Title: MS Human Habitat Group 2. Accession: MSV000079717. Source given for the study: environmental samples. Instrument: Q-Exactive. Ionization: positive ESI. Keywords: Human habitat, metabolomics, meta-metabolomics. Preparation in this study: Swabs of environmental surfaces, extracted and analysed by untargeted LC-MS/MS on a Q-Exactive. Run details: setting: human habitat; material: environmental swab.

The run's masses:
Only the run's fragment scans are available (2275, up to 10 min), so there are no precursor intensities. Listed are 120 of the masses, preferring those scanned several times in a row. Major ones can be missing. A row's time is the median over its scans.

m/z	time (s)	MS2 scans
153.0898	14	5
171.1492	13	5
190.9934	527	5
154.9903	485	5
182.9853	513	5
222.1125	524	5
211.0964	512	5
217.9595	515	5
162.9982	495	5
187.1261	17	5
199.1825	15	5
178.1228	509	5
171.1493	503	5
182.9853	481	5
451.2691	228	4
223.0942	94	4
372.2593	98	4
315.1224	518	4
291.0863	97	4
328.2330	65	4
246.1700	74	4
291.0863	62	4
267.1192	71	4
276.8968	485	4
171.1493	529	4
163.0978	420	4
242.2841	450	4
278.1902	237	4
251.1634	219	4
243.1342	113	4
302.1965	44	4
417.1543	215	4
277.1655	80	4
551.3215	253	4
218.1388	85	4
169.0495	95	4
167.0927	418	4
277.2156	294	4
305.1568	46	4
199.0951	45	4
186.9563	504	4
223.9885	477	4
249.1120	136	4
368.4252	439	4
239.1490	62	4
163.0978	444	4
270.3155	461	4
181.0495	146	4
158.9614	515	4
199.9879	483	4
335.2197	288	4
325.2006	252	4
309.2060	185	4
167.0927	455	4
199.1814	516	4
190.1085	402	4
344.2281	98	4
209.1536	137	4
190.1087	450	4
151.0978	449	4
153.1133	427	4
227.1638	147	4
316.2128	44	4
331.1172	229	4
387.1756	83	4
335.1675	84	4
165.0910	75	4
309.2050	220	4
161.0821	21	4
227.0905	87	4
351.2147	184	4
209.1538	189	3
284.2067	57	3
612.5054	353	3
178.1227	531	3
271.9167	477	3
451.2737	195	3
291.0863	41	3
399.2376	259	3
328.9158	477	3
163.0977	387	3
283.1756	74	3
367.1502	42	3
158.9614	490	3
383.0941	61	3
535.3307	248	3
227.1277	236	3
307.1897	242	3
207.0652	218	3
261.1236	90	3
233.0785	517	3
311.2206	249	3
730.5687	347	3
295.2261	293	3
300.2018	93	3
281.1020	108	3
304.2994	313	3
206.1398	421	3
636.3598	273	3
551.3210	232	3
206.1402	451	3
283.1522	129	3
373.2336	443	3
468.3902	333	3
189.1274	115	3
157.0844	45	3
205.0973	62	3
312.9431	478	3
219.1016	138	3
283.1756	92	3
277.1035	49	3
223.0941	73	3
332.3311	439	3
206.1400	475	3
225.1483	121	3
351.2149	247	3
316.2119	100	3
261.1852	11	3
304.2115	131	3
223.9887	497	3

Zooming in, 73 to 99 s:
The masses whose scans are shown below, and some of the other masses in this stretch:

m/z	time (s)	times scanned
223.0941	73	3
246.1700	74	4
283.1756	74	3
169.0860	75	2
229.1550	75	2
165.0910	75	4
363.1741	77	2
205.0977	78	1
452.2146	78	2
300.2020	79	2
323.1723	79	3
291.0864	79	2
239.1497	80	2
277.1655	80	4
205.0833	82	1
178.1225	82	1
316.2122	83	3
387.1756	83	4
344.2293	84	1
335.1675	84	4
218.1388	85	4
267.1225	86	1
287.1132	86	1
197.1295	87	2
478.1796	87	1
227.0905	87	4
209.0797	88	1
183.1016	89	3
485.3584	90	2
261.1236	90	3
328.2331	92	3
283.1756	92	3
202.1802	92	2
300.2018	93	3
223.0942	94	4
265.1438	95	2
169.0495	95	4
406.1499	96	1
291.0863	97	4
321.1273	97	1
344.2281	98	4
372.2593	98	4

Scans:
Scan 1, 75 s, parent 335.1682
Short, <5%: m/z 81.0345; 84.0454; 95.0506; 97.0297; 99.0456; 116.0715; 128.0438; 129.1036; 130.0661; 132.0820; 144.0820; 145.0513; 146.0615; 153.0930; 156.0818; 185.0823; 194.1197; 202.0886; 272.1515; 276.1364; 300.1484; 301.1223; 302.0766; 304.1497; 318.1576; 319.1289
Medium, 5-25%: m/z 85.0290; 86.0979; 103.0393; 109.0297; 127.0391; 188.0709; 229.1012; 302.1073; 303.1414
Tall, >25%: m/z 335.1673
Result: Mass differences fit CH4O to 303.1414. Small ions: 127.0391 C6H7O3+, 116.0715 C5H10NO2+, 103.0393 C4H7O3+, 85.0290 C4H5O2+.

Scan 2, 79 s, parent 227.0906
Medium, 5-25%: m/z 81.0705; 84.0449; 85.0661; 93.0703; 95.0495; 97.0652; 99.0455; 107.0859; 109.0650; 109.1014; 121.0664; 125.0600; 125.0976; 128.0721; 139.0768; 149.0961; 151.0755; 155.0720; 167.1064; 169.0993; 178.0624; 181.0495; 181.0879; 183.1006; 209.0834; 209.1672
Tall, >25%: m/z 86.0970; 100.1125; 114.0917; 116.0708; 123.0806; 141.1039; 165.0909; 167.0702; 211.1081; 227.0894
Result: Mass differences fit CO2 to 183.1006, C2H6O to 181.0495, C2H4O2 to 167.0702, C5H8O4 to 95.0495. Small ions: 149.0961 C10H13O+, 125.0600 C7H9O2+, 116.0708 C5H10NO2+, 109.1014 C8H13+, 109.0650 C7H9O+, 107.0859 C8H11+, 97.0652 C6H9O+, 95.0495 C6H7O+, 93.0703 C7H9+, 84.0449 C4H6NO+, 81.0705 C6H9+.

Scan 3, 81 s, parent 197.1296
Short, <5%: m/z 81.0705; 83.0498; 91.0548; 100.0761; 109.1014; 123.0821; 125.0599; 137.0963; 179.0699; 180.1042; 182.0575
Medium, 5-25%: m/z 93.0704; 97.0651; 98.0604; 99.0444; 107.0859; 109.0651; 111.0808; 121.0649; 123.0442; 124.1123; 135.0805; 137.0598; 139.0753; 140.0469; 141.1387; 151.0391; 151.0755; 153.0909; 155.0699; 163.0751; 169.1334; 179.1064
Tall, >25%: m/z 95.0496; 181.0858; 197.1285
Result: Tentative composition C10H17N2O2+. (p = 0.83).
Assigned peaks: 81.0705 C6H9+ | 83.0498 C5H7O+ | 91.0548 C7H7+ | 93.0704 C7H9+ | 95.0496 C6H7O+ | 97.0651 C6H9O+ | 98.0604 C5H8NO+ | 99.0444 C5H7O2+ | 100.0761 C5H10NO+ | 107.0859 C8H11+ | 109.0651 C7H9O+ | 109.1014 C8H13+ | 111.0808 C7H11O+ | 121.0649 C8H9O+ | 123.0442 C7H7O2+ | 124.1123 C8H14N+ | 125.0599 C7H9O2+ | 135.0805 C9H11O+ | 137.0598 C8H9O2+ | 137.0963 C9H13O+ | 139.0753 C8H11O2+ | 141.1387 C8H17N2+ | 151.0755 C9H11O2+ | 153.0909 C9H13O2+ | 169.1334 C9H17N2O+ | 197.1285 precursor

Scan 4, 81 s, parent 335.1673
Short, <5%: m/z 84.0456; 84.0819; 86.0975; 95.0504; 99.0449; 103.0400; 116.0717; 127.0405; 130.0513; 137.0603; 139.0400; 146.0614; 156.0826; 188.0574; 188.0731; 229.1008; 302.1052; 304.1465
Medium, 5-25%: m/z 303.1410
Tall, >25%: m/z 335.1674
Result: Mass differences fit CH4O to 303.1410. Small ions: 137.0603 C8H9O2+, 99.0449 C5H7O2+.

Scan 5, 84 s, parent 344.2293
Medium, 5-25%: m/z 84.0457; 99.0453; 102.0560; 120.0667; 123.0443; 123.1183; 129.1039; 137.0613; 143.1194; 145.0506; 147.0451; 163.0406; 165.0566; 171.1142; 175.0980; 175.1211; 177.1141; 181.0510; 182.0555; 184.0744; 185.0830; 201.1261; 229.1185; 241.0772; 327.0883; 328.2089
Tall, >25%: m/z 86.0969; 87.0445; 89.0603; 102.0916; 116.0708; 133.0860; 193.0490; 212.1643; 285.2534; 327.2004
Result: Tentative composition C14H34NO8+. A better scan would help confirm this. (p = 0.86).
Assigned peaks: 87.0445 C4H7O2+ | 89.0603 C4H9O2+ | 123.0443 C7H7O2+ | 133.0860 C6H13O3+ | 145.0506 C6H9O4+ | 147.0451 C9H7O2+ | 177.1141 C11H15NO+• | 212.1643 C12H22NO2+ | 327.2004 C14H31O8+

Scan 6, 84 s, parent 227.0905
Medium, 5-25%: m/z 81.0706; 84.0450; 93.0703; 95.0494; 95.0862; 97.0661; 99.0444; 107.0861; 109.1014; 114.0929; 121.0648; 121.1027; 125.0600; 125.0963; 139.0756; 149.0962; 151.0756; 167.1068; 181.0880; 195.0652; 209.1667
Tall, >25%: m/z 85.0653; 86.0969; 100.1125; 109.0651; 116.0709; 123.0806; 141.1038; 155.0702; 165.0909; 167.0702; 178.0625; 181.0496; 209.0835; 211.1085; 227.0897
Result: Mass differences fit CH4O to 195.0652, C2H6O to 181.0496, C2H4O2 to 167.0702, C5H8O4 to 95.0494. Small ions: 149.0962 C10H13O+, 125.0600 C7H9O2+, 121.0648 C8H9O+, 116.0709 C5H10NO2+, 109.1014 C8H13+, 109.0651 C7H9O+, 107.0861 C8H11+, 99.0444 C5H7O2+, 95.0862 C7H11+, 95.0494 C6H7O+, 93.0703 C7H9+, 85.0653 C5H9O+, 84.0450 C4H6NO+, 81.0706 C6H9+.

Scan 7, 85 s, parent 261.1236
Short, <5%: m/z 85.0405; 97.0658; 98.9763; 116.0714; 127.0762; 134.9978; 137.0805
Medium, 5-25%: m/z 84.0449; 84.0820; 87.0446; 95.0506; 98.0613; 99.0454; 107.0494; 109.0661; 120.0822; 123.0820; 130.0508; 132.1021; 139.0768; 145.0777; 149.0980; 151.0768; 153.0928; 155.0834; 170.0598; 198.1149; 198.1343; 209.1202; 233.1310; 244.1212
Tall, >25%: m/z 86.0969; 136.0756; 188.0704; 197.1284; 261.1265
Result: Mass differences fit C3H9NO2 to 170.0598. Tentative formulas, best first: C14H17N2O3+, score 0.74. Assuming C14H17N2O3+: assigned ions: 188.0704 C11H10NO2+, 170.0598 C11H8NO+, 136.0756 C8H10NO+, 130.0508 C5H8NO3+, 127.0762 C7H11O2+, 116.0714 C5H10NO2+, 107.0494 C7H7O+, 97.0658 C6H9O+, 87.0446 C4H7O2+, 86.0969 C5H12N+, 85.0405 C3H5N2O+, 84.0449 C4H6NO+.

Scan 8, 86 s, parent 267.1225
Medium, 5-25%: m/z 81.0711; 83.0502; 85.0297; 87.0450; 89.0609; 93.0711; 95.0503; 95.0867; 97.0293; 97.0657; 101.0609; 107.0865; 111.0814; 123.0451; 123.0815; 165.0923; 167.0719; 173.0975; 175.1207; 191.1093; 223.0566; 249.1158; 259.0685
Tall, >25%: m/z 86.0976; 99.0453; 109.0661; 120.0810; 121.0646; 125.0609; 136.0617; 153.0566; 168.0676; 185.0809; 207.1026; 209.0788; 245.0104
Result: Mass differences fit C2H4O2 to 207.1026, C6H10O4 to 121.0646. Small ions: 120.0810 C8H10N+, 97.0293 C5H5O2+, 87.0450 C4H7O2+. Possible markers: 120.0810 (phenylalanine immonium).

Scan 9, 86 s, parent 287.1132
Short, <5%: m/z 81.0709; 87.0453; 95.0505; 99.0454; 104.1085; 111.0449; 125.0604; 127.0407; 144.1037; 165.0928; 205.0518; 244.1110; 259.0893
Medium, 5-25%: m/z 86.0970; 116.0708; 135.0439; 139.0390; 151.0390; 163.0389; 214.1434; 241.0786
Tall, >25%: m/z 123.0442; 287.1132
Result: Small ions: 139.0390 C7H7O3+, 123.0442 C7H7O2+, 116.0708 C5H10NO2+, 86.0970 C5H12N+.

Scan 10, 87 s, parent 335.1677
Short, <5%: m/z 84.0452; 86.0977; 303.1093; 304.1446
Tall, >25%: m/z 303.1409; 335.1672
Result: Mass differences fit CH4O to 303.1409. Small ions: 84.0452 C4H6NO+.

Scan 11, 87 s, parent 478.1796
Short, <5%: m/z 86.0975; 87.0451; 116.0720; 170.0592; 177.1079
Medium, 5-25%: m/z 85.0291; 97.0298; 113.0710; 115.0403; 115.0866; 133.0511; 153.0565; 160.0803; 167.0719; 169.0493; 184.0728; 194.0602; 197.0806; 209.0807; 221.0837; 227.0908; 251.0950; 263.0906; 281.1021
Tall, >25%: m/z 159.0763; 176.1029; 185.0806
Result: Small ions: 159.0763 C6H11N2O3+, 115.0866 C5H11N2O+, 113.0710 C5H9N2O+, 85.0291 C4H5O2+.

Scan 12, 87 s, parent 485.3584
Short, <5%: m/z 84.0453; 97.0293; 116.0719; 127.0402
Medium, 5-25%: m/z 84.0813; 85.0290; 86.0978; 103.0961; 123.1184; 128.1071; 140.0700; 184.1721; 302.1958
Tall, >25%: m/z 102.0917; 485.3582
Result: Tentatively CC1(C)CC(OC(=O)CCC(=O)OC2CC(C)(C)N(CCO)C(C)(C)C2)CC(C)(C)N1CCO (C26H48N2O6, [M+H]+). (p = 0.70).
Chance of each structure for C26H48N2O6 [M+H]+: CC1(C)CC(OC(=O)CCC(=O)OC2CC(C)(C)N(CCO)C(C)(C)C2)CC(C)(C)N1CCO (70%) | CCON1C(C)(C)CC(OC(=O)CCC(=O)OC2CC(C)(C)N(OCC)C(C)(C)C2)CC1(C)C (4%) | not listed (26%)
Assigned peaks: 84.0453 C4H6NO+ | 84.0813 C5H10N+ | 85.0290 C4H5O2+ | 97.0293 C5H5O2+ | 102.0917 C5H12NO+ | 128.1071 C7H14NO+ | 140.0700 C7H10NO2+ | 302.1958 C15H28NO5+ | 485.3582 precursor

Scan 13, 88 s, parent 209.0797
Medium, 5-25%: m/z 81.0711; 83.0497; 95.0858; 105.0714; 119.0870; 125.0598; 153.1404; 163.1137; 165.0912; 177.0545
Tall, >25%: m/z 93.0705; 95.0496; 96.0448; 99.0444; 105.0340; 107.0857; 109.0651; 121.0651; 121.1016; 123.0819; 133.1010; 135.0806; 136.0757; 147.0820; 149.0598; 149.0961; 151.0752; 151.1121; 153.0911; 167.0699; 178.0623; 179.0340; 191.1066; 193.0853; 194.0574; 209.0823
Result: Tentative composition C11H13O4+. A better scan would help confirm this. (p = 0.65).
Chance of each structure for C11H12O4 [M+H]+: 4,6,7-trimethoxy-1-benzofuran, COc1cc(OC)c2ccoc2c1OC (13%) | 4,5,7-trimethoxy-2-benzofuran, COc1cc(OC)c2cocc2c1OC (3%) | not listed (84%)
Assigned peaks: 83.0497 C5H7O+ | 93.0705 C7H9+ | 95.0496 C6H7O+ | 95.0858 C7H11+ | 99.0444 C5H7O2+ | 105.0340 C7H5O+ | 107.0857 C8H11+ | 109.0651 C7H9O+ | 121.0651 C8H9O+ | 121.1016 C9H13+ | 125.0598 C7H9O2+ | 135.0806 C9H11O+ | 149.0598 C9H9O2+ | 151.0752 C9H11O2+ | 153.0911 C9H13O2+ | 165.0912 C10H13O2+ | 167.0699 C9H11O3+ | 177.0545 C10H9O3+ | 178.0623 C10H10O3+• | 179.0340 C9H7O4+ | 194.0574 C10H10O4+• | 209.0823 precursor

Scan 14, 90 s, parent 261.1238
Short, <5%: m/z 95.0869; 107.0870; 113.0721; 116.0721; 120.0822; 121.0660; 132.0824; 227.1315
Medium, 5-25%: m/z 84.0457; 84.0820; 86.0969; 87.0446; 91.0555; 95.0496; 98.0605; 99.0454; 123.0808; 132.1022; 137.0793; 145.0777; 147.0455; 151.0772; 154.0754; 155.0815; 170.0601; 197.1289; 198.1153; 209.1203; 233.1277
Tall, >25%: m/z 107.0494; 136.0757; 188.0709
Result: Mass differences fit C3H9NO2 to 170.0601. Tentative formulas, best first: C14H17N2O3+, score 0.52. Assuming C14H17N2O3+: peaks explained: 233.1277 C13H17N2O2+, 188.0709 C11H10NO2+, 170.0601 C11H8NO+, 155.0815 C7H11N2O2+, 136.0757 C8H10NO+, 107.0494 C7H7O+, 98.0605 C5H8NO+, 95.0496 C6H7O+, 87.0446 C4H7O2+, 86.0969 C5H12N+. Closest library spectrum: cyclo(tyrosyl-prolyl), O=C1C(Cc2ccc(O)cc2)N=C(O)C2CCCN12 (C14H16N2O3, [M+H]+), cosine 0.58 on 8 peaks; too weak to name it. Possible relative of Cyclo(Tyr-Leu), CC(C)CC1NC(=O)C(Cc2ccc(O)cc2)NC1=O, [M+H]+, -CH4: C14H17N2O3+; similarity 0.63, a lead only.

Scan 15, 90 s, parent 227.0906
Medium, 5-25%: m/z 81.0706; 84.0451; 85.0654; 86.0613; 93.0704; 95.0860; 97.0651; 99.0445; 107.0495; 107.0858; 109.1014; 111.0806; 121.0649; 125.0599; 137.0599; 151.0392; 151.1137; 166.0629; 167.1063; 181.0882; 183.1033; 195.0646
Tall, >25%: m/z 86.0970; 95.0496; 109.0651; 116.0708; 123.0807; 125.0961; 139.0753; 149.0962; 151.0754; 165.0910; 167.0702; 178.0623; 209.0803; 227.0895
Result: Mass differences fit H2O to 209.0803, CH4O to 195.0646, C2H4O2 to 167.0702, C5H8O4 to 95.0496. Small ions: 149.0962 C10H13O+, 125.0599 C7H9O2+, 121.0649 C8H9O+, 116.0708 C5H10NO2+, 111.0806 C7H11O+, 109.1014 C8H13+, 109.0651 C7H9O+, 107.0858 C8H11+, 107.0495 C7H7O+, 99.0445 C5H7O2+, 97.0651 C6H9O+, 95.0860 C7H11+, 95.0496 C6H7O+, 93.0704 C7H9+, 85.0654 C5H9O+, 84.0451 C4H6NO+, 81.0706 C6H9+. Possible markers: 84.0451 (glutamate or glutamine fragment).

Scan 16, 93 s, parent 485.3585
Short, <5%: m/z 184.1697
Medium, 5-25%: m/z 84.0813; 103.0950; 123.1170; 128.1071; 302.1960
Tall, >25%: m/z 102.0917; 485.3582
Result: Likely CC1(C)CC(OC(=O)CCC(=O)OC2CC(C)(C)N(CCO)C(C)(C)C2)CC(C)(C)N1CCO (C26H48N2O6, [M+H]+). (p = 0.72). Likely class: Piperidines.
Chance of each structure for C26H48N2O6 [M+H]+: CC1(C)CC(OC(=O)CCC(=O)OC2CC(C)(C)N(CCO)C(C)(C)C2)CC(C)(C)N1CCO (72%) | CCON1C(C)(C)CC(OC(=O)CCC(=O)OC2CC(C)(C)N(OCC)C(C)(C)C2)CC1(C)C (4%) | not listed (24%)
Assigned peaks: 84.0813 C5H10N+ tetrahydropyridinium (piperidine type) | 102.0917 C5H12NO+ | 123.1170 C9H15+ | 128.1071 C7H14NO+ | 184.1697 C11H22NO+ (*C1CC(C)(C)N(CCO)C(C)(C)C1) | 302.1960 C15H28NO5+ (*OC(=O)CCC(=O)OC1CC(C)(C)N(CCO)C(C)(C)C1) | 485.3582 precursor

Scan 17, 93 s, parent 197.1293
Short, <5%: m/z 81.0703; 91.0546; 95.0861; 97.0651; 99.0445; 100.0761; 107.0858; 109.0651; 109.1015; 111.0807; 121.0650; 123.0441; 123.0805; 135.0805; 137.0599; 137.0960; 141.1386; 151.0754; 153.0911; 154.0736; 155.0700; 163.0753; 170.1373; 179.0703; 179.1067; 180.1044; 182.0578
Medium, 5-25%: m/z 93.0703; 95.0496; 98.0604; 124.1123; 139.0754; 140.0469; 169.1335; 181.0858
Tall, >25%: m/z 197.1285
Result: Tentative composition C10H17N2O2+. May be an in-source fragment. (p = 0.83).
Assigned peaks: 81.0703 C6H9+ | 91.0546 C7H7+ | 93.0703 C7H9+ | 95.0496 C6H7O+ | 95.0861 C7H11+ | 97.0651 C6H9O+ | 98.0604 C5H8NO+ | 99.0445 C5H7O2+ | 100.0761 C5H10NO+ | 107.0858 C8H11+ | 109.0651 C7H9O+ | 109.1015 C8H13+ | 111.0807 C7H11O+ | 121.0650 C8H9O+ | 123.0441 C7H7O2+ | 124.1123 C8H14N+ | 135.0805 C9H11O+ | 137.0599 C8H9O2+ | 137.0960 C9H13O+ | 139.0754 C8H11O2+ | 141.1386 C8H17N2+ | 151.0754 C9H11O2+ | 153.0911 C9H13O2+ | 154.0736 C7H10N2O2+• | 169.1335 C9H17N2O+ | 197.1285 precursor

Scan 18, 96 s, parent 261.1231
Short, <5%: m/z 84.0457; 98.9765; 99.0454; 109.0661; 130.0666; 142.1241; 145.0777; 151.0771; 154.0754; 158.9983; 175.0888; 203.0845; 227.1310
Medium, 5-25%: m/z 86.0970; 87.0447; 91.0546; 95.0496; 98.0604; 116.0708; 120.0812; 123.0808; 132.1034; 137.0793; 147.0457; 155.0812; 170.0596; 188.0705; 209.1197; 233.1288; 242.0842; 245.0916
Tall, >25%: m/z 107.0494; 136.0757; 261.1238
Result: [M+H]+ of C14H16N2O3; a weak lead is cyclo(tyrosyl-prolyl), O=C1NC(Cc2ccc(O)cc2)C(=O)N2CCCC12 or something close to it. (p = 0.62). Likely class: Carboxylic acids and derivatives.
Assigned peaks: 86.0970 C5H12N+ | 87.0447 C4H7O2+ | 91.0546 C7H7+ | 95.0496 C6H7O+ | 98.0604 C5H8NO+ | 107.0494 C7H7O+ | 116.0708 C5H10NO2+ | 120.0812 C8H10N+ | 136.0757 C8H10NO+ | 155.0812 C7H11N2O2+ | 170.0596 C11H8NO+ | 188.0705 C11H10NO2+ | 233.1288 C13H17N2O2+ | 245.0916 C13H13N2O3+ | 261.1238 precursor

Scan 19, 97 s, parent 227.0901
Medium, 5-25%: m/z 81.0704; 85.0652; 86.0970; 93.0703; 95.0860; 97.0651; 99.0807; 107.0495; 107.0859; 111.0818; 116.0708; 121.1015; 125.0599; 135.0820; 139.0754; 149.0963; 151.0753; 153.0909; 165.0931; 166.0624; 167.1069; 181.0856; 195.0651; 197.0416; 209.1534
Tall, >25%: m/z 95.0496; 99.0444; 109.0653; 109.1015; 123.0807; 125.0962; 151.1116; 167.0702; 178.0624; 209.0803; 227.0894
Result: Mass differences fit H2O to 209.0803, CH4O to 195.0651, CH2O2 to 181.0856, C2H4O2 to 167.0702. Small ions: 149.0963 C10H13O+, 125.0599 C7H9O2+, 121.1015 C9H13+, 116.0708 C5H10NO2+, 109.1015 C8H13+, 109.0653 C7H9O+, 107.0859 C8H11+, 107.0495 C7H7O+, 99.0807 C6H11O+, 99.0444 C5H7O2+, 97.0651 C6H9O+, 95.0860 C7H11+, 95.0496 C6H7O+, 93.0703 C7H9+, 85.0652 C5H9O+, 81.0704 C6H9+.

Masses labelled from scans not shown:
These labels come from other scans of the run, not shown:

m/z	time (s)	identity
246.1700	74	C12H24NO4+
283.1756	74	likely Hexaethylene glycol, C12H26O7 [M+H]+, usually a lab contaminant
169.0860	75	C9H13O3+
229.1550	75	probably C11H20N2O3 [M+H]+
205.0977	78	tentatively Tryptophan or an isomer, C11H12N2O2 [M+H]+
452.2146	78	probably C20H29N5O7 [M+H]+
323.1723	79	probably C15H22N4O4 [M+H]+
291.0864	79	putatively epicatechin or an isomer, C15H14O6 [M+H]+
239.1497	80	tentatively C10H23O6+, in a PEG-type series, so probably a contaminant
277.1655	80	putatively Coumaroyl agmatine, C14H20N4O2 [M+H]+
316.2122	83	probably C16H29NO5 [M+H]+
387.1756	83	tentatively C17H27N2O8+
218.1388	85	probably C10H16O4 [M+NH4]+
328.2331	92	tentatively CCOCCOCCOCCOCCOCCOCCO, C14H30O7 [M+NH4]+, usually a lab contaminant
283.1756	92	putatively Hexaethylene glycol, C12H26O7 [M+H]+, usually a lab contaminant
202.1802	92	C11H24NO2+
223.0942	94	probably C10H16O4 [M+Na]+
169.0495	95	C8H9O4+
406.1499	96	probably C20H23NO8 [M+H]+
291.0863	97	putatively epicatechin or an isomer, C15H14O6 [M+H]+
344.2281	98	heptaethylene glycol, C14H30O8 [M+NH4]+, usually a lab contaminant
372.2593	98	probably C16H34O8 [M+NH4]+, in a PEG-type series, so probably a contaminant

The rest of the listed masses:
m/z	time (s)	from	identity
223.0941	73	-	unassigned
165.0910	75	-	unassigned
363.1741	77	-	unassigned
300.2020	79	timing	probably [M+NH4]+ of the molecule that gives 283.1756 (likely Hexaethylene glycol), usually a lab contaminant
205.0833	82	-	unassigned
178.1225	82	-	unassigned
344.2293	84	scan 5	tentatively C14H34NO8+
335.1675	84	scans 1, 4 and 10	unassigned
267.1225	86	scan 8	unassigned
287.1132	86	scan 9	unassigned
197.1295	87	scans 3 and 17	tentatively C10H17N2O2+
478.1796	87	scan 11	unassigned
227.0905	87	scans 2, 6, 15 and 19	unassigned
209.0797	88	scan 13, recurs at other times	tentatively C11H13O4+ (perhaps background, or a peak's tail)
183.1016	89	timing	probably [M+H-H2O]+ of the molecule that gives 218.1388 (C10H16O4)
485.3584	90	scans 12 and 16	likely CC1(C)CC(OC(=O)CCC(=O)OC2CC(C)(C)N(CCO)C(C)(C)C2)CC(C)(C)N1CCO, C26H48N2O6 [M+H]+, usually a lab contaminant
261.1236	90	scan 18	tentatively cyclo(tyrosyl-prolyl) or an isomer, C14H16N2O3 [M+H]+
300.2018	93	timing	probably [M+NH4]+ of the molecule that gives 283.1756 (putatively Hexaethylene glycol), usually a lab contaminant
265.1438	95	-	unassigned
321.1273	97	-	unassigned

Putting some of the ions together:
- At 74 s, 2 masses probably come from one molecule, likely Hexaethylene glycol (C12H26O7), usually a lab contaminant: 283.1756 [M+H]+ and 300.2020 [M+NH4]+.
- At 85 s, 2 masses probably come from one molecule, C10H16O4: 218.1388 [M+NH4]+ and 183.1016 [M+H-H2O]+.
- At 92 s, 2 masses probably come from one molecule, putatively Hexaethylene glycol (C12H26O7), usually a lab contaminant: 283.1756 [M+H]+ and 300.2018 [M+NH4]+.